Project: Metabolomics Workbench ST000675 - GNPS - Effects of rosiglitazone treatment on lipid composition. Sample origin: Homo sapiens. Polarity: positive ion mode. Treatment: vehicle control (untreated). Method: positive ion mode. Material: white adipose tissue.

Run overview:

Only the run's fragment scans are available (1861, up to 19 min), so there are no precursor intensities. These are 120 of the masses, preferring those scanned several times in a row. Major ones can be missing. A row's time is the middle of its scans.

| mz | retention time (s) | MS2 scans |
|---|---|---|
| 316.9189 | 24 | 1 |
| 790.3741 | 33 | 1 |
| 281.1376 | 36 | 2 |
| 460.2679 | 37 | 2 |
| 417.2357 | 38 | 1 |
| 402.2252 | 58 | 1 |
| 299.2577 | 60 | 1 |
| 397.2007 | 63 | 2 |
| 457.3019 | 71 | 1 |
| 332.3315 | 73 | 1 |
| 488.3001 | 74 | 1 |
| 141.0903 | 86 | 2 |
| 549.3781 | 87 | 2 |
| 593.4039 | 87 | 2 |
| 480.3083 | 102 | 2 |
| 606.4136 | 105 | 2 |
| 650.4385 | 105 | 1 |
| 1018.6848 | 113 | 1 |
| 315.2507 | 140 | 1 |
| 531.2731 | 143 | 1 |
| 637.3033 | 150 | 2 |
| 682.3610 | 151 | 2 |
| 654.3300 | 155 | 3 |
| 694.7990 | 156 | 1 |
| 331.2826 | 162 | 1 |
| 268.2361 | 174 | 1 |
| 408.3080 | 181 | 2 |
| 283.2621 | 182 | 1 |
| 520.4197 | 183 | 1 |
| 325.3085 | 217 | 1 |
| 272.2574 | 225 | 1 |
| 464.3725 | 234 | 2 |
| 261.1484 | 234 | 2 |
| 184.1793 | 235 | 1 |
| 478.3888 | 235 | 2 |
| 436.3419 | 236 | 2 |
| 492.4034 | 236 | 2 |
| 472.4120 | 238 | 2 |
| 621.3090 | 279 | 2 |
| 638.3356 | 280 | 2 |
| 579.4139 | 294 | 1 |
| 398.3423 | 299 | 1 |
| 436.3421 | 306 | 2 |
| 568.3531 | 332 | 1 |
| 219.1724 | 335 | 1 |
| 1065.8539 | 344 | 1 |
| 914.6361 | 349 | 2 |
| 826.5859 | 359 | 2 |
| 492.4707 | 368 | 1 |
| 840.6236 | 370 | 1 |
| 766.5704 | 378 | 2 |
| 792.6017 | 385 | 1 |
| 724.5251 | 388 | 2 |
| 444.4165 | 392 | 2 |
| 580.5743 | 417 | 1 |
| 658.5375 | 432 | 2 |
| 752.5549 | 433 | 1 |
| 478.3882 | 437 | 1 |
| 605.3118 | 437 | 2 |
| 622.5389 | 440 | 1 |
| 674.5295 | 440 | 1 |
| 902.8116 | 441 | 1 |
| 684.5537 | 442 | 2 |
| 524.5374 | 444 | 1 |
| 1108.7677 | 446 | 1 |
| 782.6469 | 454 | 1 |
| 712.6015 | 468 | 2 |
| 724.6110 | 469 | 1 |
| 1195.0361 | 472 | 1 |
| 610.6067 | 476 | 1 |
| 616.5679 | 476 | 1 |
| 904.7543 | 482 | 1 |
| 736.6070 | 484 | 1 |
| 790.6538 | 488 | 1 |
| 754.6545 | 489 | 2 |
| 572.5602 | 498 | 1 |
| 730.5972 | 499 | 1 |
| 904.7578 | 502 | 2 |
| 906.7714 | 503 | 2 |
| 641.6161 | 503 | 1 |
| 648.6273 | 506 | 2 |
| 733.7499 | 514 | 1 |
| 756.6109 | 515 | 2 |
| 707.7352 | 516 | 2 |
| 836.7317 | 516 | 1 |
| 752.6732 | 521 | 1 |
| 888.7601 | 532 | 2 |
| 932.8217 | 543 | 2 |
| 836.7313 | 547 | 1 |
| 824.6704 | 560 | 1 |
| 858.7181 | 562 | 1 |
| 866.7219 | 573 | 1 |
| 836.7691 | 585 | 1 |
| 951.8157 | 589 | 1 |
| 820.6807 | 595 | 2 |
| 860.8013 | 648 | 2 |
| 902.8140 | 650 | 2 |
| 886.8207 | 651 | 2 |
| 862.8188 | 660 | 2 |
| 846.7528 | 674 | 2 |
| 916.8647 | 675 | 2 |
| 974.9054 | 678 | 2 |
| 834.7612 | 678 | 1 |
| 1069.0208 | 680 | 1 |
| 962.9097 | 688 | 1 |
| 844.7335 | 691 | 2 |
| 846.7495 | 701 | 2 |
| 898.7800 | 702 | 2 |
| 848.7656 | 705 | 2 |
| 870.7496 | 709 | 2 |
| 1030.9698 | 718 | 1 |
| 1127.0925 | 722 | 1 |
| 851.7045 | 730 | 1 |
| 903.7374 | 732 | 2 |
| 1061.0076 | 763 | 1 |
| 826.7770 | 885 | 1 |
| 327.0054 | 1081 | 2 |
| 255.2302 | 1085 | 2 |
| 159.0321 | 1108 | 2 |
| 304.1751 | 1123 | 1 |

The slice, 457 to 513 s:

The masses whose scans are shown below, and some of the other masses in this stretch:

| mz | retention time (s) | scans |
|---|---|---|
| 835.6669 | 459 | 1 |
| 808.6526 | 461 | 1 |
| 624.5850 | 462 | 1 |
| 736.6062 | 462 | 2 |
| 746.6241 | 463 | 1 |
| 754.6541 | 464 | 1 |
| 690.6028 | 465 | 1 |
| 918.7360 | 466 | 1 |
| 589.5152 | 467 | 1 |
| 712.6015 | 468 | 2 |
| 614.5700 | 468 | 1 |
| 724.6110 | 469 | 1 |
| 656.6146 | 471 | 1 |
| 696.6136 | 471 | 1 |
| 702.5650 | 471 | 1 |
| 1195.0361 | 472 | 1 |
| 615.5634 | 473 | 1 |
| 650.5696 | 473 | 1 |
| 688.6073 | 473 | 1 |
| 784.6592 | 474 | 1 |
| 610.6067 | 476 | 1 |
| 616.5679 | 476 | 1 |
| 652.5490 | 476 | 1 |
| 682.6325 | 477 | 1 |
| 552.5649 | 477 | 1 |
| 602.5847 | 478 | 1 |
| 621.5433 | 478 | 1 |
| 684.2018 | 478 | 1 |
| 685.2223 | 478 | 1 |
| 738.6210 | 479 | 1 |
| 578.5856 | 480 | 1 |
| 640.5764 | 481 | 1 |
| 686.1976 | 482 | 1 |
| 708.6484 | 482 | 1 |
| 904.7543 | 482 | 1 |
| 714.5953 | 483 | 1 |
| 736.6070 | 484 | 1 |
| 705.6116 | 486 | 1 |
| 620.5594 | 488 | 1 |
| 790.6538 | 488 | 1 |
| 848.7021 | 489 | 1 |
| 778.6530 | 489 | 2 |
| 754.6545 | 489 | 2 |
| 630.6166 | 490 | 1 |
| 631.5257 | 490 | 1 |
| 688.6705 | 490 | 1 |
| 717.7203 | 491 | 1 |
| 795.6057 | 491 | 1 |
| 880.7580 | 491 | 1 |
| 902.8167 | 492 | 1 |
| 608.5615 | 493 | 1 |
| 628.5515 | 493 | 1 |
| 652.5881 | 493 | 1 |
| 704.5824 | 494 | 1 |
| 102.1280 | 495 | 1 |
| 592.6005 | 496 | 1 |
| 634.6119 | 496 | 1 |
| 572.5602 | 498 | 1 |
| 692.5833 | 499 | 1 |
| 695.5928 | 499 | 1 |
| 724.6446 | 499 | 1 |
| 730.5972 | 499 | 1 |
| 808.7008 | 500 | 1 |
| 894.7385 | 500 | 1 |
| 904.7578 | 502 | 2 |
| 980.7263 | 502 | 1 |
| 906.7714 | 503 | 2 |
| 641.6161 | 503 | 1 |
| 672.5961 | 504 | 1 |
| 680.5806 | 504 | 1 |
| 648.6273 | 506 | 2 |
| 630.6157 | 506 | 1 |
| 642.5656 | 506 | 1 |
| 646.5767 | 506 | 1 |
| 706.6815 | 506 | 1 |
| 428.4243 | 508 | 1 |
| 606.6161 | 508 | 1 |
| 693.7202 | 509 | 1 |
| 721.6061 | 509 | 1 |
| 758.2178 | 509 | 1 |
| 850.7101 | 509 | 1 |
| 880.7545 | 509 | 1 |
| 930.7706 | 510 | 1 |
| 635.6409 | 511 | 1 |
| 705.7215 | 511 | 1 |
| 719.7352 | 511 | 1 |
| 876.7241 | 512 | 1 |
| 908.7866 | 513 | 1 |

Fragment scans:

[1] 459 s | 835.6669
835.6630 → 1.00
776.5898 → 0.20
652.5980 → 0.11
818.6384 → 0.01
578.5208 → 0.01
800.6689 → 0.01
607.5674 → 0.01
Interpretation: C47H93N2NaO6P+; most likely C47H93N2O6P as [M+Na]+. No structure assigned. Confidence 0.75.
Peaks:
  835.6630 precursor
  776.5898 C44H84NNaO6P+ loss of C3H9N

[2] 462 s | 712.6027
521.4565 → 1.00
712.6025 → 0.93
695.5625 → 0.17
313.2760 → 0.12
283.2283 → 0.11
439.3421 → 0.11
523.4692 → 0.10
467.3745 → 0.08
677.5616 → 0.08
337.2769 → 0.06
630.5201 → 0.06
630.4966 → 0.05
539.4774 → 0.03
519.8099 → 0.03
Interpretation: Tentative composition C42H82NO7+.
Peaks:
  712.6025 precursor
  523.4692 C33H63O4+
  521.4565 C33H61O4+
  467.3745 C28H51O5+
  439.3421 C26H47O5+
  313.2760 C22H35N+•
  283.2283 C17H31O3+

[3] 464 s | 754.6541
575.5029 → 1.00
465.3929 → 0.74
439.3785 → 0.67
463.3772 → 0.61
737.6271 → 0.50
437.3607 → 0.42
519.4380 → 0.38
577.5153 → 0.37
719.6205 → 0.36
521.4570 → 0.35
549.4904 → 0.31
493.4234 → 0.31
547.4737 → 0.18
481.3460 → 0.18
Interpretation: Mass differences fit NH3 to 737.6271, H2O + NH3 to 719.6205.

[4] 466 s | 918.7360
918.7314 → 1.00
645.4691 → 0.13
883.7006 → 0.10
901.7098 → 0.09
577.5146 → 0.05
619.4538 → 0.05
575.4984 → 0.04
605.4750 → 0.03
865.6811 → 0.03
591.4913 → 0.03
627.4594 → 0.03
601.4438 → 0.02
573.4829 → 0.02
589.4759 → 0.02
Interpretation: Tentative composition C55H100NO9+.
Peaks:
  918.7314 precursor
  901.7098 C55H97O9+ loss of NH3
  883.7006 C55H95O8+ loss of H2O + NH3
  645.4691 C39H65O7+
  619.4538 C37H63O7+
  605.4750 C37H65O6+
  601.4438 C37H61O6+
  577.5146 C37H69O4+
  575.4984 C37H67O4+
  573.4829 C37H65O4+

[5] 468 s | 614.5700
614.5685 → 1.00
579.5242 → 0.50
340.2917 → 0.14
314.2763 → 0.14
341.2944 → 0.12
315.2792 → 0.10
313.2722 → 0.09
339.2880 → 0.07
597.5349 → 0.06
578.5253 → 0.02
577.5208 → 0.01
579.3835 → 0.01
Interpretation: Composition C37H76NO5+; not identified further.

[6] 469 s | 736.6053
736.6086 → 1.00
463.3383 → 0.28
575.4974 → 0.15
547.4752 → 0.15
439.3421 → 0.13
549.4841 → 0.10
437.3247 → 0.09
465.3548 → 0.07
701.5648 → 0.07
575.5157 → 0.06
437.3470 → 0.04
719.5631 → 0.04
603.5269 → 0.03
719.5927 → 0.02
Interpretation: Tentative composition C44H82NO7+. Confidence 0.61.
Peaks:
  736.6086 precursor
  575.5157 C41H67O+
  549.4841 C35H65O4+
  547.4752 C35H63O4+
  465.3548 C28H49O5+
  463.3383 C28H47O5+
  439.3421 C26H47O5+
  437.3470 C23H49O7+
  437.3247 C26H45O5+
Possible structures for C44H78O7 [M+NH4]+ (probability):
  CCC=CCCCCOC(CCCCC(=O)OCC(CO)COC(=O)CCCCCCCC=CCC=CCCCCC)OCCCCC=CCC: 0.15
  CCCCCC=CCC=CCCCCCCCC(=O)OCC(CO)COC(=O)CCC(OCCC=CCCCCC)OCCC=CCCCCC: 0.13
  something else: 0.72

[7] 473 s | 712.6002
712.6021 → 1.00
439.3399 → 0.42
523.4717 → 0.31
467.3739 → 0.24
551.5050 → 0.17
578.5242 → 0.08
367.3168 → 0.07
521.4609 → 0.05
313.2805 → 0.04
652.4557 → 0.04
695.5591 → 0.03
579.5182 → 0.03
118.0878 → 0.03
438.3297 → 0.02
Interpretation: Tentative composition C42H82NO7+.
Peaks:
  712.6021 precursor
  551.5050 C35H67O4+
  523.4717 C33H63O4+
  467.3739 C28H51O5+
  439.3399 C26H47O5+

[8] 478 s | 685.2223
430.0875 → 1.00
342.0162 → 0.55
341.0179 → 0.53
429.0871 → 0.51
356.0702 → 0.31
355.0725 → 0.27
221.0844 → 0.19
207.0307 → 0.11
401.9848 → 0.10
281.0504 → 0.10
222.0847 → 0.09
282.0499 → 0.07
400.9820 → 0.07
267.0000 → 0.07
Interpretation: Reads as siloxane background ion. Confidence 0.95.

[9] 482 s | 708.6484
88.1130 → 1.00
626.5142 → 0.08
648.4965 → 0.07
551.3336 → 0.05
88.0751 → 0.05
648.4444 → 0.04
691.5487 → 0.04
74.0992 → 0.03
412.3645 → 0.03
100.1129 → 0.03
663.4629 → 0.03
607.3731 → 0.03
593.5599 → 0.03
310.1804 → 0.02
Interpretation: By mass alone: 88.1130 C5H14N+. Tentative formulas, best first: C44H86NO5+, score 0.42.

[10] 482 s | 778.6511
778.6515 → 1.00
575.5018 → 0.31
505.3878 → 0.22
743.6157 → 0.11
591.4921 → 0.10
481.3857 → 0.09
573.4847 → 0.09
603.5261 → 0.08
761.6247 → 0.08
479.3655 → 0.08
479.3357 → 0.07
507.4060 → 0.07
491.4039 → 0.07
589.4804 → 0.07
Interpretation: Tentative composition C47H88NO7+. Confidence 0.89.
Peaks:
  778.6515 precursor
  761.6247 C47H85O7+ loss of NH3
  743.6157 C47H83O6+ loss of H2O + NH3
  603.5261 C38H69NO4+•
  589.4804 C37H65O5+
  575.5018 C37H67O4+
  573.4847 C37H65O4+
  507.4060 C31H55O5+
  505.3878 C31H53O5+
  481.3857 C29H53O5+
  479.3357 C28H47O6+

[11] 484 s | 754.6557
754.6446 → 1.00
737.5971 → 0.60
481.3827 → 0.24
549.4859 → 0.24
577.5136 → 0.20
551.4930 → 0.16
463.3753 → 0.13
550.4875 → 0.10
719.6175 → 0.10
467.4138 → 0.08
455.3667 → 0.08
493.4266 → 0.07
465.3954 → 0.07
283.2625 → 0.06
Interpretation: Tentative composition C45H88NO7+. A better scan would help confirm this.

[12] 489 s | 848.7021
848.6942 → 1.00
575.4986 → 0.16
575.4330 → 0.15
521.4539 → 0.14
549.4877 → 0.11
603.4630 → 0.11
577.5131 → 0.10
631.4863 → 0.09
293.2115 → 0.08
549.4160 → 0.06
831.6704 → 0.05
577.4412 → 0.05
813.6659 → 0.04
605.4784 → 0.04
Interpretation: Tentative composition C51H94NO8+. Confidence 0.70.
Peaks:
  848.6942 precursor
  831.6704 C51H91O8+ loss of NH3
  605.4784 C37H65O6+
  603.4630 C37H63O6+
  577.4412 C35H61O6+
  575.4986 C37H67O4+
  575.4330 C35H59O6+
  549.4877 C35H65O4+
  549.4160 C33H57O6+
  521.4539 C33H61O4+
  293.2115 C18H29O3+

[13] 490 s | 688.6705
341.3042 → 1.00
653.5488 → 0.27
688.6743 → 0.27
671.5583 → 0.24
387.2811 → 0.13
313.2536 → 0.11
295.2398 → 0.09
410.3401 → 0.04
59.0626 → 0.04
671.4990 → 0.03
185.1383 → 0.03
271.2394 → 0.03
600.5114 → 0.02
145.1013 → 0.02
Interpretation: Tentative formulas, best first: C44H86N3O2+, score 0.29.

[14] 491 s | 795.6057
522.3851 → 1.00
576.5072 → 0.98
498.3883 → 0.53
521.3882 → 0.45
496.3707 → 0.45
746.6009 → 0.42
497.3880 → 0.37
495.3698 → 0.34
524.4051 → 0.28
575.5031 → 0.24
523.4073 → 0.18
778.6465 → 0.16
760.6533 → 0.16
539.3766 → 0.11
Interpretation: Tentative composition C48H84NaO7+.
Peaks:
  495.3698 C29H51O6+

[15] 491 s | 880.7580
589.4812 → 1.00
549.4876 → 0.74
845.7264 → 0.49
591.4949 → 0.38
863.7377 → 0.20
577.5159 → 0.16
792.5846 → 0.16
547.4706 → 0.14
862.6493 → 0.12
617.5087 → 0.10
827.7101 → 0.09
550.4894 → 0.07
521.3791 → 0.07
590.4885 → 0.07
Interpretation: Tentative composition C53H102NO8+. Confidence 0.89.
Peaks:
  863.7377 C53H99O8+ loss of NH3
  845.7264 C53H97O7+ loss of H2O + NH3
  827.7101 C53H95O6+ loss of 2 H2O + NH3
  591.4949 C37H67O5+
  577.5159 C37H69O4+
  549.4876 C35H65O4+
  547.4706 C35H63O4+

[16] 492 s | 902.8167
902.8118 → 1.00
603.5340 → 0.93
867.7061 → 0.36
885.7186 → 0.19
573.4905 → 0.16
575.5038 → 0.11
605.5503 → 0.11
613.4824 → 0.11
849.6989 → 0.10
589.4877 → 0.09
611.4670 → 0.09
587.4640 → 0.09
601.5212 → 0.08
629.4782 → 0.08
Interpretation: [M+NH4]+ of TG 54:3, C57H104O6 (rule-based lipid annotation).
Peaks:
  902.8118 precursor
  605.5503 C39H73O4+
  603.5340 C39H71O4+
  601.5212 C39H69O4+
  575.5038 C37H67O4+
  573.4905 C37H65O4+

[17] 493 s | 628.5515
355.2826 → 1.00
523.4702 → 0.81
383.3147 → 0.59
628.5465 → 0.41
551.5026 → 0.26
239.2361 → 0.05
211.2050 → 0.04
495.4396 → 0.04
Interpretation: triacylglycerol; TG 34:0; C37H70O6; [M+NH4]+.
Peaks:
  551.5026 C35H67O4+ loss of C2H7NO2
  523.4702 C33H63O4+
  383.3147 C23H43O4+
  355.2826 C21H39O4+
  239.2361 C16H31O+
  211.2050 C14H27O+

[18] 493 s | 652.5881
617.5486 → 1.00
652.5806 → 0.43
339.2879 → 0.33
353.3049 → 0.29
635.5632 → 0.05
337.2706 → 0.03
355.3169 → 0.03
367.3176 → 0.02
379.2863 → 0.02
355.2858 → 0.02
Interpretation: Level 3: DG 18:1_19:1 | C40H74O5 | [M+NH4]+. Chain lengths come from the fragments; sn-positions and double-bond positions are open.
Peaks:
  652.5806 precursor
  635.5632 C40H75O5+ loss of NH3
  617.5486 C40H73O4+ loss of H2O + NH3
  353.3049 C22H41O3+
  339.2879 C21H39O3+

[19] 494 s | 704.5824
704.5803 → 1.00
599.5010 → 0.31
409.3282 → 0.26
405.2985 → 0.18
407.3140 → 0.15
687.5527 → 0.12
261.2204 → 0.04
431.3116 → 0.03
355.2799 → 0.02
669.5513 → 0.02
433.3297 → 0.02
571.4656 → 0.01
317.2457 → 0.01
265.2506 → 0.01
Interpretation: triacylglycerol; TG 40:4; C43H74O6; [M+NH4]+.
Peaks:
  704.5803 precursor
  687.5527 C43H75O6+ loss of NH3
  599.5010 C39H67O4+
  433.3297 C27H45O4+
  431.3116 C27H43O4+
  409.3282 C25H45O4+
  407.3140 C25H43O4+
  405.2985 C25H41O4+
  317.2457 C21H33O2+
  265.2506 C18H33O+
  261.2204 C18H29O+

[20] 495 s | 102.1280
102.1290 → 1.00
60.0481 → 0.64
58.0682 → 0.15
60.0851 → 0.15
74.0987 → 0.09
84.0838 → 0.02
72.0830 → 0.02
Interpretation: Tentative composition C6H16N+. May be an in-source fragment.

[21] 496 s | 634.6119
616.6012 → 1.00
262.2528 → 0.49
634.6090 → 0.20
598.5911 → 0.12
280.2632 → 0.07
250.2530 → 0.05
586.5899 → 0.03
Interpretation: C41H80NO3+; most likely C41H79NO3 as [M+H]+. No structure assigned. Confidence 0.99.
Peaks:
  634.6090 precursor
  616.6012 C41H78NO2+ loss of H2O
  598.5911 C41H76NO+ loss of 2 H2O
  280.2632 C18H34NO+
  262.2528 C18H32N+
  250.2530 C17H32N+

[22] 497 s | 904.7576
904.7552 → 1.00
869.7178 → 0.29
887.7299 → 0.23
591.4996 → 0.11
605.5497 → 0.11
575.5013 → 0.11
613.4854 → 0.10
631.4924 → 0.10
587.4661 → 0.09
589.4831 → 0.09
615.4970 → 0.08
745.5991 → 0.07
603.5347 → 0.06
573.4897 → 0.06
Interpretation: Tentative composition C55H102NO8+.
Peaks:
  904.7552 precursor
  887.7299 C55H99O8+ loss of NH3
  869.7178 C55H97O7+ loss of H2O + NH3
  745.5991 C46H81O7+
  631.4924 C39H67O6+
  615.4970 C39H67O5+
  605.5497 C39H73O4+
  603.5347 C39H71O4+
  591.4996 C37H67O5+
  589.4831 C37H65O5+
  587.4661 C37H63O5+
  575.5013 C37H67O4+
  573.4897 C37H65O4+

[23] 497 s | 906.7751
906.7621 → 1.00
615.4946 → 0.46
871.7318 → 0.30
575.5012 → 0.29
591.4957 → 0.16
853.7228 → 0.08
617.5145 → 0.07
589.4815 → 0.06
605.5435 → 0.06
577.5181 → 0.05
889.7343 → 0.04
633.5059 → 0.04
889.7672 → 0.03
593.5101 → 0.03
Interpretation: Composition C55H104NO8+; not identified further. Confidence 0.97.
Peaks:
  871.7318 C55H99O7+ loss of H2O + NH3
  853.7228 C55H97O6+ loss of 2 H2O + NH3
  633.5059 C39H69O6+
  617.5145 C39H69O5+
  593.5101 C37H69O5+
  591.4957 C37H67O5+
  589.4815 C37H65O5+
  577.5181 C37H69O4+
  575.5012 C37H67O4+

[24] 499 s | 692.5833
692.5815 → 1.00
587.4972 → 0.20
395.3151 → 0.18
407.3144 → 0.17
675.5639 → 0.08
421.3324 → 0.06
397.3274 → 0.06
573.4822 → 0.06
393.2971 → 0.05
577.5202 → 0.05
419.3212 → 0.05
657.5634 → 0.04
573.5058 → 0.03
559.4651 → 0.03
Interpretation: Composition C42H78NO6+; not identified further. Confidence 0.91.
Peaks:
  692.5815 precursor
  657.5634 C42H75NO4+•
  577.5202 C37H69O4+
  421.3324 C26H45O4+
  407.3144 C25H43O4+
  395.3151 C24H43O4+
  393.2971 C24H41O4+

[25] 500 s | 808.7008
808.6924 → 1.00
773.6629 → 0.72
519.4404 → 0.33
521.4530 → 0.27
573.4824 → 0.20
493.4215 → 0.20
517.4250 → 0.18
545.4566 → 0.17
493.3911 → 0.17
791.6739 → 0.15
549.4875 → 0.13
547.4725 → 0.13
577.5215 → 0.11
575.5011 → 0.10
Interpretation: Mass differences fit NH3 to 791.6739, H2O + NH3 to 773.6629.

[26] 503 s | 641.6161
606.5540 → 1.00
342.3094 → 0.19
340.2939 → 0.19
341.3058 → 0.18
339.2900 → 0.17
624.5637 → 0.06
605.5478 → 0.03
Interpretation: Tentative formulas, best first: C39H81N2O4+, score 0.10.

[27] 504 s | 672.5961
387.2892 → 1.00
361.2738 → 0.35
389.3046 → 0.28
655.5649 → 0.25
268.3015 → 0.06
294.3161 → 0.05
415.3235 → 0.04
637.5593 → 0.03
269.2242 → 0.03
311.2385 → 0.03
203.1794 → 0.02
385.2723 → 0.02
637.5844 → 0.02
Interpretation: Tentative composition C43H78NO4+. A better scan would help confirm this. Confidence 0.68.
Peaks:
  655.5649 C43H75O4+ loss of NH3
  389.3046 C25H41O3+
  387.2892 C25H39O3+
  361.2738 C23H37O3+
  294.3161 C20H40N+
  268.3015 C18H38N+

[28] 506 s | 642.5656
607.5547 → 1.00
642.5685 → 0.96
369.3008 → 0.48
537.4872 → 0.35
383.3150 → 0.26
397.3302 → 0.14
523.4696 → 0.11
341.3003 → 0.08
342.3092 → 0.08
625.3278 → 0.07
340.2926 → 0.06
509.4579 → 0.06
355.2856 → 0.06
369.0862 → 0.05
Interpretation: Tentative composition C38H76NO6+. Confidence 0.87.
Peaks:
  642.5685 precursor
  537.4872 C34H65O4+
  523.4696 C33H63O4+
  509.4579 C32H61O4+
  397.3302 C24H45O4+
  383.3150 C23H43O4+
  369.3008 C22H41O4+
  355.2856 C21H39O4+

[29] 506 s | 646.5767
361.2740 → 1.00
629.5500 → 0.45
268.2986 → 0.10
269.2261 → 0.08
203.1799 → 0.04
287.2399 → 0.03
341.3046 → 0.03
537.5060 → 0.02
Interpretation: Tentative composition C41H76NO4+.
Peaks:
  629.5500 C41H73O4+ loss of NH3
  361.2740 C23H37O3+
  269.2261 C20H29+
  268.2986 C18H38N+

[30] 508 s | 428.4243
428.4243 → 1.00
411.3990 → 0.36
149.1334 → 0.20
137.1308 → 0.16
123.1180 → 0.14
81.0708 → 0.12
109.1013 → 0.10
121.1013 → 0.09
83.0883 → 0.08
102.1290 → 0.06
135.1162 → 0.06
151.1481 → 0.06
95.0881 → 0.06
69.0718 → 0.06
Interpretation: Composition C30H54N+; not identified further. A better scan would help confirm this. Confidence 0.97.
Peaks:
  428.4243 precursor
  411.3990 C30H51+ loss of NH3
  151.1481 C11H19+
  149.1334 C11H17+
  135.1162 C10H15+
  121.1013 C9H13+
  109.1013 C8H13+
  81.0708 C6H9+

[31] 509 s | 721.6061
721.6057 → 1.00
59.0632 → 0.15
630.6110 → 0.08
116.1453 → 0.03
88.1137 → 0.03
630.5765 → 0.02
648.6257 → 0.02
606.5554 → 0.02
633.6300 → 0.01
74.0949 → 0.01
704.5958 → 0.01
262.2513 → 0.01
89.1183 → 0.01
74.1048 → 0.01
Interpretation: Composition C43H81N2O6+; not identified further. This ion alone may not settle the call.

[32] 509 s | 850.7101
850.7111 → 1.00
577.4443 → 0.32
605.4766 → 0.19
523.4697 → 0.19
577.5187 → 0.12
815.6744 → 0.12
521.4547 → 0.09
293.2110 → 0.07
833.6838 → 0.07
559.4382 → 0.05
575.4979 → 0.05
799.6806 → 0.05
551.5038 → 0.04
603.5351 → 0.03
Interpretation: Tentative composition C51H96NO8+.
Peaks:
  850.7111 precursor
  833.6838 C51H93O8+ loss of NH3
  815.6744 C51H91O7+ loss of H2O + NH3
  605.4766 C37H65O6+
  603.5351 C39H71O4+
  577.5187 C37H69O4+
  577.4443 C35H61O6+
  551.5038 C35H67O4+
  523.4697 C33H63O4+
  521.4547 C33H61O4+
  293.2110 C18H29O3+

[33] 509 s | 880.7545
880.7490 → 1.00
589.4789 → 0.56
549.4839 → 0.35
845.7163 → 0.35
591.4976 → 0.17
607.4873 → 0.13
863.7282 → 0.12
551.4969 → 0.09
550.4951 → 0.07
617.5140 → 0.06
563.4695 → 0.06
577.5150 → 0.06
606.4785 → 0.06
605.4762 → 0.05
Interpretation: Mass differences fit NH3 to 863.7282, H2O + NH3 to 845.7163.

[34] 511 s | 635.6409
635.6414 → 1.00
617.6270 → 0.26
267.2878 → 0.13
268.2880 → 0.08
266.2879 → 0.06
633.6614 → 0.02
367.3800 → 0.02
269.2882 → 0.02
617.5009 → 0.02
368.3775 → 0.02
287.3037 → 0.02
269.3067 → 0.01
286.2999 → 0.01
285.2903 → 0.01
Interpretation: Tentative composition C41H83N2O2+. This ion alone may not settle the call.

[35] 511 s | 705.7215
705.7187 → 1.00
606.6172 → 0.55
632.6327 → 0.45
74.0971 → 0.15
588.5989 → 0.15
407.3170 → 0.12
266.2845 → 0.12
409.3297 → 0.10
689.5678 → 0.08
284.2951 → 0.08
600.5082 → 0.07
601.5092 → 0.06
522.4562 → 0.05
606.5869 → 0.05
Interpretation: By mass alone: 74.0971 C4H12N+. Tentative formulas, best first: C46H93N2O2+, score 0.30.

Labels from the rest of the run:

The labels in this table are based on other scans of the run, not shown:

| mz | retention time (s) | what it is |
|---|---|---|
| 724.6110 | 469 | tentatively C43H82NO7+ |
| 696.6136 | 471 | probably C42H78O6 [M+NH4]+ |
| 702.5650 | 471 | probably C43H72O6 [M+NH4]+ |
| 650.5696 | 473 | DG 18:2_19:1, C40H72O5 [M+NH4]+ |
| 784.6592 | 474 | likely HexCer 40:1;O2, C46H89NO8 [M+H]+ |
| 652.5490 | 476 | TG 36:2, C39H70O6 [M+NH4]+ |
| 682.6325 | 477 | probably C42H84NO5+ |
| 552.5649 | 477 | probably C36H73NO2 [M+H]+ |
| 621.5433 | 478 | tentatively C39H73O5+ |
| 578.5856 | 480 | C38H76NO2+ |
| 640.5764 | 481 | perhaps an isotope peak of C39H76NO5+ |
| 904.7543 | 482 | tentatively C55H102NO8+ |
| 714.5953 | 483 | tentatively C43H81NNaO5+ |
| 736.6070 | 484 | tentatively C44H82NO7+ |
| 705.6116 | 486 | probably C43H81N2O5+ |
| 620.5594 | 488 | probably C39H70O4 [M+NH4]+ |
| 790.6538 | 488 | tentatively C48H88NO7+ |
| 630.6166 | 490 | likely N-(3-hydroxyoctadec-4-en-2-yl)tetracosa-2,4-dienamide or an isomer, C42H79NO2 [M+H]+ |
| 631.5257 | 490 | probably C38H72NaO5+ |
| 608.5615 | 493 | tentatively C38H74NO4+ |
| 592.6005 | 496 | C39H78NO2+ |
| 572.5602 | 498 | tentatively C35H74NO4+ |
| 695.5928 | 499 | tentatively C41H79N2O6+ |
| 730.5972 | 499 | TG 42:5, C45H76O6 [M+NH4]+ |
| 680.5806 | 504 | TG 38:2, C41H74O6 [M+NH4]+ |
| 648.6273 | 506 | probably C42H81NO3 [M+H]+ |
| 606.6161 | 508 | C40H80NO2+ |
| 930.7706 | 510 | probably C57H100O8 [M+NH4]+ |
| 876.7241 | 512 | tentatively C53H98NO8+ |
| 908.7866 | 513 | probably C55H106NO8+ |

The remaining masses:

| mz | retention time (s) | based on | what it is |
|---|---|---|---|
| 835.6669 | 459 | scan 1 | probably C47H93N2O6P [M+Na]+ |
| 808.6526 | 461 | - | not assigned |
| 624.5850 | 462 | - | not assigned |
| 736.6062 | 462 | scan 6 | tentatively C44H82NO7+ |
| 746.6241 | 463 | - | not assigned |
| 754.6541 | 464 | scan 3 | not assigned |
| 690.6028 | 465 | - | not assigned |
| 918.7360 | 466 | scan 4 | tentatively C55H100NO9+ |
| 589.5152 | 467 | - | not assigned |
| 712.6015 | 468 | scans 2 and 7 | tentatively C42H82NO7+ |
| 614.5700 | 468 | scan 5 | probably C37H76NO5+ |
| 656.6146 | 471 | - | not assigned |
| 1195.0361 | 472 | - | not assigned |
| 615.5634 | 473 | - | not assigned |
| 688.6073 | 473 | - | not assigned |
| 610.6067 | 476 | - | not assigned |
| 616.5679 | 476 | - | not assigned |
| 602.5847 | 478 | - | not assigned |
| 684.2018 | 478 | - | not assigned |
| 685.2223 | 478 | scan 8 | probably a siloxane background ion |
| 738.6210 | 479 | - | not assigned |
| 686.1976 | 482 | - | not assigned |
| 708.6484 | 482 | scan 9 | not assigned |
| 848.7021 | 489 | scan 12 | tentatively C51H94NO8+ |
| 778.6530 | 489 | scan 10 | tentatively C47H88NO7+ |
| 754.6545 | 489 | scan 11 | tentatively C45H88NO7+ |
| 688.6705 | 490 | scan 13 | not assigned |
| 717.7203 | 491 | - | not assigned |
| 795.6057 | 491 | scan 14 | tentatively C48H84NaO7+ |
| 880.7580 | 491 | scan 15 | tentatively C53H102NO8+ |
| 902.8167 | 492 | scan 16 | TG 54:3, C57H104O6 [M+NH4]+ |
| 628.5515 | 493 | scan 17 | TG 34:0, C37H70O6 [M+NH4]+ |
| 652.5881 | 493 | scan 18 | DG 18:1_19:1, C40H74O5 [M+NH4]+ |
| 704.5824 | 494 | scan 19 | TG 40:4, C43H74O6 [M+NH4]+ |
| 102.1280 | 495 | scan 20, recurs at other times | tentatively C6H16N+ (perhaps background, or a peak's tail) |
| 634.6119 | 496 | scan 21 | probably C41H79NO3 [M+H]+ |
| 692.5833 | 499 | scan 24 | C42H78NO6+ |
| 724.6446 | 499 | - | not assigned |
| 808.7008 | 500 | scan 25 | not assigned |
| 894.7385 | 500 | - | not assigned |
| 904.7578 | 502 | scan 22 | tentatively C55H102NO8+ |
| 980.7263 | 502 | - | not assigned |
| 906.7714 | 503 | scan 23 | C55H104NO8+ |
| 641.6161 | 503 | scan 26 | not assigned |
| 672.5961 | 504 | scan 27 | tentatively C43H78NO4+ |
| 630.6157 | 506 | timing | probably [M+H-H2O]+ of the molecule that gives 648.6273 (C42H81NO3) |
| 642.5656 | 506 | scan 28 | tentatively C38H76NO6+ |
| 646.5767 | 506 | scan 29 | tentatively C41H76NO4+ |
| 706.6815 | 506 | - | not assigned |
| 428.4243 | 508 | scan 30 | probably C30H54N+ |
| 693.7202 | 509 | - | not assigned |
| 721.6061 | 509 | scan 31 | probably C43H81N2O6+ |
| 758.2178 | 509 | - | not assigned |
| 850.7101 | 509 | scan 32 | tentatively C51H96NO8+ |
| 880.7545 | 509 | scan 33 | not assigned |
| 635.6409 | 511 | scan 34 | tentatively C41H83N2O2+ |
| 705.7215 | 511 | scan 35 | not assigned |
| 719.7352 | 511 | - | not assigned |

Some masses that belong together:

- At 506 s, 2 masses probably come from one molecule, C42H81NO3: 648.6273 [M+H]+ and 630.6157 [M+H-H2O]+.